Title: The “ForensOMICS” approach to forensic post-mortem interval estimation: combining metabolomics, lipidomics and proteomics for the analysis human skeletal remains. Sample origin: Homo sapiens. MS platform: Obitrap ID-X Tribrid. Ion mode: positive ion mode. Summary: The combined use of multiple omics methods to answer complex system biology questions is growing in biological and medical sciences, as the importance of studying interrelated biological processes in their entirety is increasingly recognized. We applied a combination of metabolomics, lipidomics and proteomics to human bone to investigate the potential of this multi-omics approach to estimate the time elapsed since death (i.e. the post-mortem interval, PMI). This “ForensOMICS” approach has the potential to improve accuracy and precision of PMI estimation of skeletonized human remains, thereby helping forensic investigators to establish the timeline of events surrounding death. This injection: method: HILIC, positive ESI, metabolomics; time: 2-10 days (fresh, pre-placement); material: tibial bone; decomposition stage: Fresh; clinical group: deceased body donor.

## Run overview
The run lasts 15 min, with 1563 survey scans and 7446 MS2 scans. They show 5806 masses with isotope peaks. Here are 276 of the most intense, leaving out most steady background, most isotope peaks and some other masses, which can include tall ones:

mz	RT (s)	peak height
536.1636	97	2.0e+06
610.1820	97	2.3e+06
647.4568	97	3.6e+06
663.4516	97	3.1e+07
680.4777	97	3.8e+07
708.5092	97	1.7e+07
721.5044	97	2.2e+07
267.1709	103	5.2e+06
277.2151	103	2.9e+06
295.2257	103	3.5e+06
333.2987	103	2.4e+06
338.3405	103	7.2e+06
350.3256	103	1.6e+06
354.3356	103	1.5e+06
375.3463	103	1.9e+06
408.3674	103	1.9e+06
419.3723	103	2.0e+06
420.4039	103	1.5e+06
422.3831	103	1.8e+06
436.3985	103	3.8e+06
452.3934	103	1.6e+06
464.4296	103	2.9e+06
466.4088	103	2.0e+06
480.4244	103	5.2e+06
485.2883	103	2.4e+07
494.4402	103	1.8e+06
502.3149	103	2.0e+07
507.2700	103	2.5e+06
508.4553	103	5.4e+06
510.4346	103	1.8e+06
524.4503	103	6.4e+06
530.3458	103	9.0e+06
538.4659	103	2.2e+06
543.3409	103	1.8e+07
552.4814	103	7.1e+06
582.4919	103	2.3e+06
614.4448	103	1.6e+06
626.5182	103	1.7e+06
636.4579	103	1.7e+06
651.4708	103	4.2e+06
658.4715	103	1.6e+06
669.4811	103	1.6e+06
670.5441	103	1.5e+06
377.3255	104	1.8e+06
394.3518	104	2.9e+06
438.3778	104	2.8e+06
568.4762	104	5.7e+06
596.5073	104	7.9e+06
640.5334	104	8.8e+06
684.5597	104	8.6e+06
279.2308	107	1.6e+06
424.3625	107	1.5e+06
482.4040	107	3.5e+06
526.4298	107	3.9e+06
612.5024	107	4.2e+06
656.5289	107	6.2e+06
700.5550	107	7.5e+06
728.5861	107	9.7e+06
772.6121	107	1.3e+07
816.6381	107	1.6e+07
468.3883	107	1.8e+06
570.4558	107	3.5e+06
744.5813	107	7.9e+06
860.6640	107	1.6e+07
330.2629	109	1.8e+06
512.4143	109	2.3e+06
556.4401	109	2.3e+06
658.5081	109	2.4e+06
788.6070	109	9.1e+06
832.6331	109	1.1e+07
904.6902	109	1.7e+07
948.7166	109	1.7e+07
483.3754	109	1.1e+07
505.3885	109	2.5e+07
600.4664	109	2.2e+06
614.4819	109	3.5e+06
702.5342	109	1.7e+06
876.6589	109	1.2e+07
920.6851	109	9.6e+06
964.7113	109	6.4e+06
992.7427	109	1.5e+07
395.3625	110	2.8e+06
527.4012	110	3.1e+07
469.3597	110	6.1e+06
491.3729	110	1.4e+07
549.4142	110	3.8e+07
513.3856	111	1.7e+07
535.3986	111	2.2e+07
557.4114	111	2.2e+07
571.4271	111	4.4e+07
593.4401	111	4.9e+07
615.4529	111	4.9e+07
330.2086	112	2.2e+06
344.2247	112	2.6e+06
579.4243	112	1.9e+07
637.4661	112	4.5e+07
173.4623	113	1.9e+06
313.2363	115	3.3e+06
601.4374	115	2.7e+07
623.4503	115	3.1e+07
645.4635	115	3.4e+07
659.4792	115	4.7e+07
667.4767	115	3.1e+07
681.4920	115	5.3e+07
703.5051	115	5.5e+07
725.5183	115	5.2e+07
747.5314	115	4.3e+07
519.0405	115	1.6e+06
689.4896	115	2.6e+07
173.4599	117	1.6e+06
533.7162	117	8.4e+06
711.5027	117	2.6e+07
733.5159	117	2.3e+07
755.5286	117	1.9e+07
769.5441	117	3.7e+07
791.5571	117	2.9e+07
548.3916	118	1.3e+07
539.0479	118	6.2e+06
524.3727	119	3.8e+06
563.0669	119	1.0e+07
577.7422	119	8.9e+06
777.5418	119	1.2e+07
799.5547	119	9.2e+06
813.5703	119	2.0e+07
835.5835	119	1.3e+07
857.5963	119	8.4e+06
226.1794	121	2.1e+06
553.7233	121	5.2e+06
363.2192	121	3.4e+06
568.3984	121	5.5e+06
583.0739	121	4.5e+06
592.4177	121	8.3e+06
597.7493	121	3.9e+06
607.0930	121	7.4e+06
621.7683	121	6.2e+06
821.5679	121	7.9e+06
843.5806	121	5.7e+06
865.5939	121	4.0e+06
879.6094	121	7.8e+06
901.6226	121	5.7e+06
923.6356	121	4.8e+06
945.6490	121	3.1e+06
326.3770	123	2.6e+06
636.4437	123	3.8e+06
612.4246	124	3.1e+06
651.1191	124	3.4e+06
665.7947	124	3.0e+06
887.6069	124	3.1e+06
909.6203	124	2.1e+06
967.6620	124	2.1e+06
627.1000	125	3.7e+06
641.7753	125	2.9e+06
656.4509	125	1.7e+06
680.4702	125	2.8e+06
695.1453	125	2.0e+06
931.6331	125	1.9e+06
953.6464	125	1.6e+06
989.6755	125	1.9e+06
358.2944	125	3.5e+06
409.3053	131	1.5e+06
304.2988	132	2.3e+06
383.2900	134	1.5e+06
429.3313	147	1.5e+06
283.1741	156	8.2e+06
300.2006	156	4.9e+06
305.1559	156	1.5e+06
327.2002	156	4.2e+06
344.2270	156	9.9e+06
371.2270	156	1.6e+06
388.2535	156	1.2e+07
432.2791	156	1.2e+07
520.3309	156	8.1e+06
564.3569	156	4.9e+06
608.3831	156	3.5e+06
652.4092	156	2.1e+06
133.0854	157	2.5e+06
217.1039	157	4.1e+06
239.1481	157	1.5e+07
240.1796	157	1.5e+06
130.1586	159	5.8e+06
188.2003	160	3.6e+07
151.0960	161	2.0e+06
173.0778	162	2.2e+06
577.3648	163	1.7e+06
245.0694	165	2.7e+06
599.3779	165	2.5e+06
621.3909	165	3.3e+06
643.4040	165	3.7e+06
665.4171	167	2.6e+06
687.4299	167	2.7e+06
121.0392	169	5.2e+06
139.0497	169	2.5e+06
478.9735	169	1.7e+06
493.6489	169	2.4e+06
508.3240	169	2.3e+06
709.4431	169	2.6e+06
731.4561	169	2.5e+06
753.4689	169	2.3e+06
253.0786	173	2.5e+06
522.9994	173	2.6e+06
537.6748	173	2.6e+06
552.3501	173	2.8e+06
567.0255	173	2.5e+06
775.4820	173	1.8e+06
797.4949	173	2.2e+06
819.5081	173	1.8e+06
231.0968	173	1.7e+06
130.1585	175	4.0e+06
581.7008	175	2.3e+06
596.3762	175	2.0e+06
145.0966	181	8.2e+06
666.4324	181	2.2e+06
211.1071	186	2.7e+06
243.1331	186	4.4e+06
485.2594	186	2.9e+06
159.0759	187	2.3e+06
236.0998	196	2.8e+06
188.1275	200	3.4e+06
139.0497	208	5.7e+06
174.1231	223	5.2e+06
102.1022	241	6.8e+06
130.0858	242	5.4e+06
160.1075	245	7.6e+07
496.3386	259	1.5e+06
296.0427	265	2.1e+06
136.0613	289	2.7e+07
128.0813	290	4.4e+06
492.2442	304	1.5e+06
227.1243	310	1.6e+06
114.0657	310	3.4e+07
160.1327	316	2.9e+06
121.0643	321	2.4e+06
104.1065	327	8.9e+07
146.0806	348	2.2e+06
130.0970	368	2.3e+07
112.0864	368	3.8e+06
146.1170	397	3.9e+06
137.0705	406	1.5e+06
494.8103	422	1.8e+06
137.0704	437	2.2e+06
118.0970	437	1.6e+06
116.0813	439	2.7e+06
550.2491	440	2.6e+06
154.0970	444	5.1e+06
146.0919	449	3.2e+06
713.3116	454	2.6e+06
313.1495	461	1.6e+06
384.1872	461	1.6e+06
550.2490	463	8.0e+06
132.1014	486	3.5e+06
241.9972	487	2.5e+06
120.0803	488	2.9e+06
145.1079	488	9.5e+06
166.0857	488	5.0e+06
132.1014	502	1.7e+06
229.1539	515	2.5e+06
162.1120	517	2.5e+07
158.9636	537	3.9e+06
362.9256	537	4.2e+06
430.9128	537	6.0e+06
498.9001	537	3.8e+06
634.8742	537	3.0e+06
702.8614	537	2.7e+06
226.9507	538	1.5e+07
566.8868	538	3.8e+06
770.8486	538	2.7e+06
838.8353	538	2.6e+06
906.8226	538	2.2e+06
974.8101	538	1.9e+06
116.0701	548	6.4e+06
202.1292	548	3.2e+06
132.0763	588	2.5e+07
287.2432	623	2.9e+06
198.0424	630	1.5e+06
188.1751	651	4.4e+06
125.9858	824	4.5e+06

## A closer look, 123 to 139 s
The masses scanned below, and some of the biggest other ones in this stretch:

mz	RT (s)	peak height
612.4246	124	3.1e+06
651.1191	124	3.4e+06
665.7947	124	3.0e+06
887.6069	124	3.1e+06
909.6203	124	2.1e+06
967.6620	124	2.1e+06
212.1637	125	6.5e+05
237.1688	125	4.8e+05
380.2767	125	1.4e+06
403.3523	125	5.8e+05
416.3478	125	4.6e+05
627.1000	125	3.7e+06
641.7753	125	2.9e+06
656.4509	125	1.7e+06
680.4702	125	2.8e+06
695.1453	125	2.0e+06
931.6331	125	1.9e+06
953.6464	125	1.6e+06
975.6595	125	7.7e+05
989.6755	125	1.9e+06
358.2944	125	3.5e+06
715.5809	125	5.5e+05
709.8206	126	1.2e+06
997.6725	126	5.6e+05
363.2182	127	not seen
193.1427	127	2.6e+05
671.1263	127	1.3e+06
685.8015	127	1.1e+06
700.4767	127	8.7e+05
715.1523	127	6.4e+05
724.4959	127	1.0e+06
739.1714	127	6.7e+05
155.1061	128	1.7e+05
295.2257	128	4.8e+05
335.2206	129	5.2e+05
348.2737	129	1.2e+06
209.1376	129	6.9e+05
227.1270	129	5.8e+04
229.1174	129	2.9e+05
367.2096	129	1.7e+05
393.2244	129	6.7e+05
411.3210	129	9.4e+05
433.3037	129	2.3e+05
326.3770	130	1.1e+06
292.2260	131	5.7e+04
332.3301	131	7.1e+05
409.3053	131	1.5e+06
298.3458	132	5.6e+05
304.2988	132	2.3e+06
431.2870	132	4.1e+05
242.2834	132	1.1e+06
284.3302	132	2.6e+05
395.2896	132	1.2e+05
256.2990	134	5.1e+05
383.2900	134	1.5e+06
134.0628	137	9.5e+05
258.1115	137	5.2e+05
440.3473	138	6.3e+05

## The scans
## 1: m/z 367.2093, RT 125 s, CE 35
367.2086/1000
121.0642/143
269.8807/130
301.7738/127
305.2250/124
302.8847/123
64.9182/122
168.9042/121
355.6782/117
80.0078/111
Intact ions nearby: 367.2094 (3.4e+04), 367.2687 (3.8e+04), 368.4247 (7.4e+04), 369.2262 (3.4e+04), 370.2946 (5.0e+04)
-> Tentative composition C20H31O6+. This scan alone may not settle the call. The spectrum may be mixed.

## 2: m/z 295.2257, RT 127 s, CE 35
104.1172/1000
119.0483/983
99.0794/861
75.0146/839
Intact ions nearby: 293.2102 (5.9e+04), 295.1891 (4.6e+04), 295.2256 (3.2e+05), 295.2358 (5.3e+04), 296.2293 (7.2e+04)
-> Tentative composition C18H31O3+. Estimated probability 0.54.
Fragment ions:
- 99.0794 = C6H11O+
- 119.0483 = C8H7O+

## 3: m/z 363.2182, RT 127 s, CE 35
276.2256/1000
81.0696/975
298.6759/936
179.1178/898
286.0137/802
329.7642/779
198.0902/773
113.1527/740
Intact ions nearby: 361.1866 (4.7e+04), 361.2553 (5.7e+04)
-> Tentative composition C18H35O5S+. This scan alone may not settle the call. Some main peaks are unassigned, so the spectrum may be mixed.

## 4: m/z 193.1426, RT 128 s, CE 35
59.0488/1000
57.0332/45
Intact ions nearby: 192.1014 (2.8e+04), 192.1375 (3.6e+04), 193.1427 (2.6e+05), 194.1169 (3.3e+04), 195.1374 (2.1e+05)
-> Ion C9H21O4+, likely [M+H]+ of C9H20O4; structure open. Estimated probability 0.98. Likely class: Organooxygen compounds.
Fragment ions:
- 57.0332 = C3H5O+
- 59.0488 = C3H7O+
Possible structures for C9H20O4 [M+H]+ (probability):
- 0.21 2-[2-(2-hydroxypropoxy)propoxy]propan-1-ol, CC(O)COC(C)COC(C)CO
- 0.13 3-[3-(3-hydroxypropoxy)propoxy]propan-1-ol, OCCCOCCCOCCCO
- 0.05 1-[2-(2-hydroxypropoxy)propoxy]propan-2-ol, CC(O)COCC(C)OCC(C)O
- 0.61 none of these

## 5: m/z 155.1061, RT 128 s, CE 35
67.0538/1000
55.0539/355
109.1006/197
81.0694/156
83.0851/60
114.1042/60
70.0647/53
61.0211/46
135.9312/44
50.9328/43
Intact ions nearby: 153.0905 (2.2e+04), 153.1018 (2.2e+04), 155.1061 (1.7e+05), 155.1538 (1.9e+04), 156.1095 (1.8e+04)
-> The ion is C9H15O2+. Estimated probability 1.00.
Fragment ions:
- 55.0539 = C4H7+
- 67.0538 = C5H7+
- 81.0694 = C6H9+
- 83.0851 = C6H11+
- 109.1006 = C8H13+

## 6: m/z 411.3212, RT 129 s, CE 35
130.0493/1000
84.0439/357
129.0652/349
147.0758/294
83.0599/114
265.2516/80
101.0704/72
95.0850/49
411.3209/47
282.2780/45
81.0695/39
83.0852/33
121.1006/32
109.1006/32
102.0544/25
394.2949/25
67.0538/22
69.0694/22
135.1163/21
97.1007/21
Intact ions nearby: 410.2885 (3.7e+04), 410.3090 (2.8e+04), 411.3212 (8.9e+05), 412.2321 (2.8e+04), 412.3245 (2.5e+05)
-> Ion C23H43N2O4+, likely [M+H]+ of C23H42N2O4; structure open. Estimated probability 0.99. Likely class: Carboxylic acids and derivatives.
Fragment ions:
- 83.0599 = C4H7N2+
- 84.0439 = C4H6NO+
- 95.0850 = C7H11+
- 101.0704 = C4H9N2O+
- 129.0652 = C5H9N2O2+
- 130.0493 = C5H8NO3+
- 147.0758 = C5H11N2O3+
- 265.2516 = C18H33O+
- 282.2780 = C18H36NO+
- 411.3209 = C23H43N2O4+ (precursor)

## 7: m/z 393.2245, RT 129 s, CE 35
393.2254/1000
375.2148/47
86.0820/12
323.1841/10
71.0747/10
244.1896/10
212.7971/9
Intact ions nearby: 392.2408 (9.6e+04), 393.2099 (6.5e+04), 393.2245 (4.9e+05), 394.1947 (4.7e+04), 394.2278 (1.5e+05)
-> Ranked ion formulas (unconfirmed): C22H33O6+, score 0.64. If right, neutral C22H32O6, [M+H]+. If C22H33O6+: fragment formulas: 375.2148 C22H31O5+, 323.1841 C18H27O5+.

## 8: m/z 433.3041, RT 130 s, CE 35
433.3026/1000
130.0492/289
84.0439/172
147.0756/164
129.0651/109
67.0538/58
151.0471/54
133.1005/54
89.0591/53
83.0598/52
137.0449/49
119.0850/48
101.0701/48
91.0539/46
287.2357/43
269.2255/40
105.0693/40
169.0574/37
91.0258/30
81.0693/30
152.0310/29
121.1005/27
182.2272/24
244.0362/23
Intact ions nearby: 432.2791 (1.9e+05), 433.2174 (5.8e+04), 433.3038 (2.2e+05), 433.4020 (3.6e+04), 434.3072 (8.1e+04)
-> Appears at about the same time as scan 6, and the two masses fit one molecule, C23H42N2O4, as [M+H]+ there and [M+Na]+ here. From this scan alone: Ion C25H41N2O4+, likely [M+H]+ of C25H40N2O4; structure open. Estimated probability 0.90.
Fragment ions:
- 67.0538 = C5H7+
- 81.0693 = C6H9+
- 83.0598 = C4H7N2+
- 84.0439 = C4H6NO+
- 91.0539 = C7H7+
- 101.0701 = C4H9N2O+
- 105.0693 = C8H9+
- 119.0850 = C9H11+
- 121.1005 = C9H13+
- 129.0651 = C5H9N2O2+
- 130.0492 = C5H8NO3+
- 133.1005 = C10H13+
- 147.0756 = C5H11N2O3+
- 269.2255 = C20H29+
- 287.2357 = C20H31O+
- 433.3026 = C25H41N2O4+ (precursor)

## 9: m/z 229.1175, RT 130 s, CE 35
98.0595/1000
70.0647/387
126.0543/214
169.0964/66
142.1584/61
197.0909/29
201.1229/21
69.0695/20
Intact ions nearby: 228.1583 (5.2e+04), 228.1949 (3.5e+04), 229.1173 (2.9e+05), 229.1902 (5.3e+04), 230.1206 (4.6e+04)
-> Ion C10H17N2O4+, likely [M+H]+ of C10H16N2O4; structure open. Estimated probability 0.98.
Fragment ions:
- 70.0647 = C4H8N+
- 98.0595 = C5H8NO+
- 126.0543 = C6H8NO2+
- 169.0964 = C8H13N2O2+
Possible structures for C10H16N2O4 [M+H]+ (probability):
- 0.08 methyl 2-[[2-(2-oxopyrrolidin-1-yl)acetyl]amino]propanoate, COC(=O)C(C)NC(=O)CN1CCCC1=O
- 0.05 COC(=O)C(C)NC(=O)C1CCCN1C=O (in silico)
- 0.87 none of these

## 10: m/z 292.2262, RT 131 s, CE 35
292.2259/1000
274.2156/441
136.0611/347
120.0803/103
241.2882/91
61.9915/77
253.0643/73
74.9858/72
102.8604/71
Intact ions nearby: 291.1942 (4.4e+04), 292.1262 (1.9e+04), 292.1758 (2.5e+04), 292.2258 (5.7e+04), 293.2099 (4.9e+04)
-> Tentative composition C18H30NO2+.

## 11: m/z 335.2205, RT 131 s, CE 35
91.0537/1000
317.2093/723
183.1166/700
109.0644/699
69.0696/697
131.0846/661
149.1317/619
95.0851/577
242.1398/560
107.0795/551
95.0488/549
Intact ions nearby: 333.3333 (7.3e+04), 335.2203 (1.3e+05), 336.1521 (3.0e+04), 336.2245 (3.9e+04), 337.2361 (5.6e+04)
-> Tentatively bicyclo-PGE2, CCCCC1C(=O)CCC2C(CC=CCCCC(=O)O)C(=O)CC12 (C20H30O4, [M+H]+). Estimated probability 0.66.
Fragment ions:
- 69.0696 = C5H9+
- 91.0537 = C7H7+
- 95.0488 = C6H7O+
- 95.0851 = C7H11+
- 109.0644 = C7H9O+
- 131.0846 = C10H11+
- 149.1317 = C11H17+
- 183.1166 = C14H15+
- 317.2093 = C20H29O3+
Possible structures for C20H30O4 [M+H]+ (probability):
- 0.66 bicyclo-PGE2, CCCCC1C(=O)CCC2C(CC=CCCCC(=O)O)C(=O)CC12
- 0.34 none of these

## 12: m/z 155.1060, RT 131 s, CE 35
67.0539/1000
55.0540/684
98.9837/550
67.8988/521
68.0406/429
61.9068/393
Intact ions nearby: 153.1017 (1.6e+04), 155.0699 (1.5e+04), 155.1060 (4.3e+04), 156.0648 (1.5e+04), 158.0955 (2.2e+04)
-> Ion C9H15O2+, likely [M+H]+ of C9H14O2; structure open. Some main peaks are unassigned, so the spectrum may be mixed.

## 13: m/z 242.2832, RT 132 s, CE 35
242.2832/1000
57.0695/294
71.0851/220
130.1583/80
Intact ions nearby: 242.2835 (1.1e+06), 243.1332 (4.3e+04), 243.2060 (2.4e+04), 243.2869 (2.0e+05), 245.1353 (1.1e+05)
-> The ion is C16H36N+. Estimated probability 1.00. Likely class: Organonitrogen compounds.
Fragment ions:
- 57.0695 = C4H9+
- 71.0851 = C5H11+
- 130.1583 = C8H20N+
- 242.2832 = C16H36N+ (precursor)

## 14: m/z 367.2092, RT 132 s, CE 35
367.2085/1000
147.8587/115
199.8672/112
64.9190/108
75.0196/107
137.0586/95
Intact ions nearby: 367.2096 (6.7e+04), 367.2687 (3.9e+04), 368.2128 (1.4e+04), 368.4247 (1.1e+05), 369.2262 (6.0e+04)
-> Tentative composition C20H31O6+. This scan alone may not settle the call.

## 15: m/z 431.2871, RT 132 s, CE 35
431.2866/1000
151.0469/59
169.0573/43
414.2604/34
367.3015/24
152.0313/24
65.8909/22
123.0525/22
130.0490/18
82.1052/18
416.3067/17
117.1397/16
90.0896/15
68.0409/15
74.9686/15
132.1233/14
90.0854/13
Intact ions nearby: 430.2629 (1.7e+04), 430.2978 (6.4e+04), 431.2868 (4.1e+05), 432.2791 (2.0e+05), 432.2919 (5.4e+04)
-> Tentative composition C23H40N2NaO4+. Estimated probability 0.61.
Fragment ions:
- 123.0525 = C4H8N2NaO+
- 130.0490 = C5H8NO3+
- 151.0469 = C5H8N2NaO2+
- 152.0313 = C5H7NNaO3+
- 169.0573 = C5H10N2NaO3+
- 414.2604 = C23H37NNaO4+
- 431.2866 = C23H40N2NaO4+ (precursor)

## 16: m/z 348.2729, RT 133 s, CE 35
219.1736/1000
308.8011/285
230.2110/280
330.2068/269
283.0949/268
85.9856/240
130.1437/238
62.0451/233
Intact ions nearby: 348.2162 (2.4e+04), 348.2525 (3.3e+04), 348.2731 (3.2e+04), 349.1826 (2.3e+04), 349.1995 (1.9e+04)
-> Tentative composition C18H38NO5+. The spectrum may be mixed.

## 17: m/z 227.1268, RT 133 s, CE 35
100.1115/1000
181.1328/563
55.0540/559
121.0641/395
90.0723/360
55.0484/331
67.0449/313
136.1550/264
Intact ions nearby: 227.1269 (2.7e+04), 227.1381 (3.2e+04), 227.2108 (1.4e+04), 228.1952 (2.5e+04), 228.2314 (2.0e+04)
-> The ion is C12H19O4+. This scan alone may not settle the call. Some main peaks are unassigned, so the spectrum may be mixed. The spectrum may be mixed.

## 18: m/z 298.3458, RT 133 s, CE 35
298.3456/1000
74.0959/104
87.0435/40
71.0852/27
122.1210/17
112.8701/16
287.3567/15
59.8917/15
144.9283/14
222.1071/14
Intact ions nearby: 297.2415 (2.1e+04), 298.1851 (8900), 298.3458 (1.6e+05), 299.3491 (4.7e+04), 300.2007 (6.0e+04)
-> The ion is C20H44N+.

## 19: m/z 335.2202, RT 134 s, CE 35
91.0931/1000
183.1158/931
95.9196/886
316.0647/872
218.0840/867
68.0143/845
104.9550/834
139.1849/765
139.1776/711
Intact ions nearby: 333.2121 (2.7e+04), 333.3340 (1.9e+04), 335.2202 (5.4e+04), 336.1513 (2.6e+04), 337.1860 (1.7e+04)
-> The ion is C20H31O4+. This scan alone may not settle the call. Some main peaks are unassigned, so the spectrum may be mixed.

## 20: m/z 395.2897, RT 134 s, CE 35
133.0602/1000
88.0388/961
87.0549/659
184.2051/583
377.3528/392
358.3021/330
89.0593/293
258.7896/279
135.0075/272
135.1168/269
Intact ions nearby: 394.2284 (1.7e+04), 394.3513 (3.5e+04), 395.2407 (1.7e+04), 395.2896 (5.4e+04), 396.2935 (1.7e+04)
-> Probably FA 18:2 amide of asparagine, C22H38N2O4, as [M+H]+. Estimated probability 0.71.
Fragment ions:
- 87.0549 = C3H7N2O+
- 88.0388 = C3H6NO2+
- 133.0602 = C4H9N2O3+
- 135.1168 = C10H15+
- 184.2051 = C12H26N+

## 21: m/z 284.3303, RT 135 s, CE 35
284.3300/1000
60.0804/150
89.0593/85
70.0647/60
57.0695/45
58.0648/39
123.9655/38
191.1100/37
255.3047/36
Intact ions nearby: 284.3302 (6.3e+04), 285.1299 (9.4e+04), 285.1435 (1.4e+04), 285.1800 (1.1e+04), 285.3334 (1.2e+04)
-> [M]+ of C19H42N; a weak lead is cetrimonium, CCCCCCCCCCCCCCCC[N+](C)(C)C or something close to it.

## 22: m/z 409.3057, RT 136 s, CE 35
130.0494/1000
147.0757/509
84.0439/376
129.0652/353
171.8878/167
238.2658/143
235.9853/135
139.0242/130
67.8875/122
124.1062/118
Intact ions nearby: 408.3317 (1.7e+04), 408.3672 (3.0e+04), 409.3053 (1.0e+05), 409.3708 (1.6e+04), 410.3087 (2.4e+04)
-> A weak lead: FA 18:2 amide of glutamine, C23H40N2O4, [M+H]+. Estimated probability 0.50.
Fragment ions:
- 84.0439 = C4H6NO+
- 129.0652 = C5H9N2O2+
- 130.0494 = C5H8NO3+
- 147.0757 = C5H11N2O3+

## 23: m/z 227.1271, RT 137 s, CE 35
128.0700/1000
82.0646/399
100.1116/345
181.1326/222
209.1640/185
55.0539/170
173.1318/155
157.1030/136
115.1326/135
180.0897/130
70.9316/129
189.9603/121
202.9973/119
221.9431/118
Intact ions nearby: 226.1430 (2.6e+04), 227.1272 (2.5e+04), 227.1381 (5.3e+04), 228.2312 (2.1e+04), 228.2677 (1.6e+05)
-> Tentative composition C12H19O4+. This scan alone may not settle the call. Some main peaks are unassigned, so the spectrum may be mixed. The spectrum may be mixed.

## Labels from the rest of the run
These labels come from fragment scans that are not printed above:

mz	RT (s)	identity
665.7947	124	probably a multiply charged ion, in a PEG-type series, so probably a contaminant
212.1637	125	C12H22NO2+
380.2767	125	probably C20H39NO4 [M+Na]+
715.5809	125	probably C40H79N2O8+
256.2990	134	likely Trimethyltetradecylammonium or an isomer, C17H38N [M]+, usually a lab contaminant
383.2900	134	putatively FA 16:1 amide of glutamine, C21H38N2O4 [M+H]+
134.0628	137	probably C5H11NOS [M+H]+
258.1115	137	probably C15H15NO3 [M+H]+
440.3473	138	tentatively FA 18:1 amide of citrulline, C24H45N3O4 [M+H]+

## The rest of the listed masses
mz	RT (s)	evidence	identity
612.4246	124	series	likely an ethoxylated polymer, in a series with steps of C2H4O
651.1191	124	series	likely an ethoxylated polymer, in a series with steps of C2H4O
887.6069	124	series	likely an ethoxylated polymer, in a series with steps of C2H4O
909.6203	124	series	likely an ethoxylated polymer, in a series with steps of C2H4O
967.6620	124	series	likely an ethoxylated polymer, in a series with steps of C2H4O
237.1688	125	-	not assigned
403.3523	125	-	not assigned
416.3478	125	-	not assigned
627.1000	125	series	likely an ethoxylated polymer, in a series with steps of C2H4O
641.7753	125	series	likely an ethoxylated polymer, in a series with steps of C2H4O
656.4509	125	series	likely an ethoxylated polymer, in a series with steps of C2H4O
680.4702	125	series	likely an ethoxylated polymer, in a series with steps of C2H4O
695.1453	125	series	likely an ethoxylated polymer, in a series with steps of C2H4O
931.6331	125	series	likely an ethoxylated polymer, in a series with steps of C2H4O
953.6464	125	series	likely an ethoxylated polymer, in a series with steps of C2H4O
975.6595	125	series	likely an ethoxylated polymer, in a series with steps of C2H4O
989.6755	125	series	likely an ethoxylated polymer, in a series with steps of C2H4O
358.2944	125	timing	probably [M+H]+ of the molecule that gives 380.2767 (C20H39NO4)
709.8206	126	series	likely an ethoxylated polymer, in a series with steps of C2H4O
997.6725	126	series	likely an ethoxylated polymer, in a series with steps of C2H4O
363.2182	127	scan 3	tentatively C18H35O5S+ (the spectrum may be mixed) (not in the survey scan, so doubtful)
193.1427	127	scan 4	probably C9H20O4 [M+H]+
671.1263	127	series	likely an ethoxylated polymer, in a series with steps of C2H4O
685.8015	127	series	likely an ethoxylated polymer, in a series with steps of C2H4O
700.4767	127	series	likely an ethoxylated polymer, in a series with steps of C2H4O
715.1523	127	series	likely an ethoxylated polymer, in a series with steps of C2H4O
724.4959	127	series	likely an ethoxylated polymer, in a series with steps of C2H4O
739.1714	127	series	likely an ethoxylated polymer, in a series with steps of C2H4O
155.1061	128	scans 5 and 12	probably C9H14O2 [M+H]+ (the spectrum may be mixed)
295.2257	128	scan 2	tentatively C18H31O3+
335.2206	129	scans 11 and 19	tentatively bicyclo-PGE2, C20H30O4 [M+H]+
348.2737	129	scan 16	tentatively C18H38NO5+ (the spectrum may be mixed)
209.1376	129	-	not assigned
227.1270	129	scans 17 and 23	probably C12H19O4+ (the spectrum may be mixed)
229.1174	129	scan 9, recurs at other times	probably C10H16N2O4 [M+H]+ (perhaps background, or a peak's tail)
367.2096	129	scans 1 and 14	tentatively C20H31O6+ (the spectrum may be mixed)
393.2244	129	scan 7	not assigned
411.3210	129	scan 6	probably C23H42N2O4 [M+H]+
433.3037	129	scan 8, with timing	probably C25H40N2O4 [M+H]+, though it may just be [M+Na]+ of the molecule that gives 411.3210 (C23H42N2O4)
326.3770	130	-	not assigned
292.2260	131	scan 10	tentatively C18H30NO2+
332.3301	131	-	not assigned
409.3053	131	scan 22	tentatively FA 18:2 amide of glutamine, C23H40N2O4 [M+H]+
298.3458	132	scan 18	probably C20H44N+
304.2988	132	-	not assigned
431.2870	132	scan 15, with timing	probably [M+Na]+ of the molecule that gives 409.3053 (tentatively FA 18:2 amide of glutamine)
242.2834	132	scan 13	C16H36N+
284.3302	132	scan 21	tentatively cetrimonium or an isomer, C19H42N [M]+, usually a lab contaminant
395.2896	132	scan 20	likely FA 18:2 amide of asparagine, C22H38N2O4 [M+H]+

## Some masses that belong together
- At 125 s, 2 masses probably come from one molecule, C20H39NO4: 380.2767 [M+Na]+ and 358.2944 [M+H]+.
- At 131 s, 2 masses probably come from one molecule, tentatively FA 18:2 amide of glutamine (C23H40N2O4): 409.3053 [M+H]+ and 431.2870 [M+Na]+.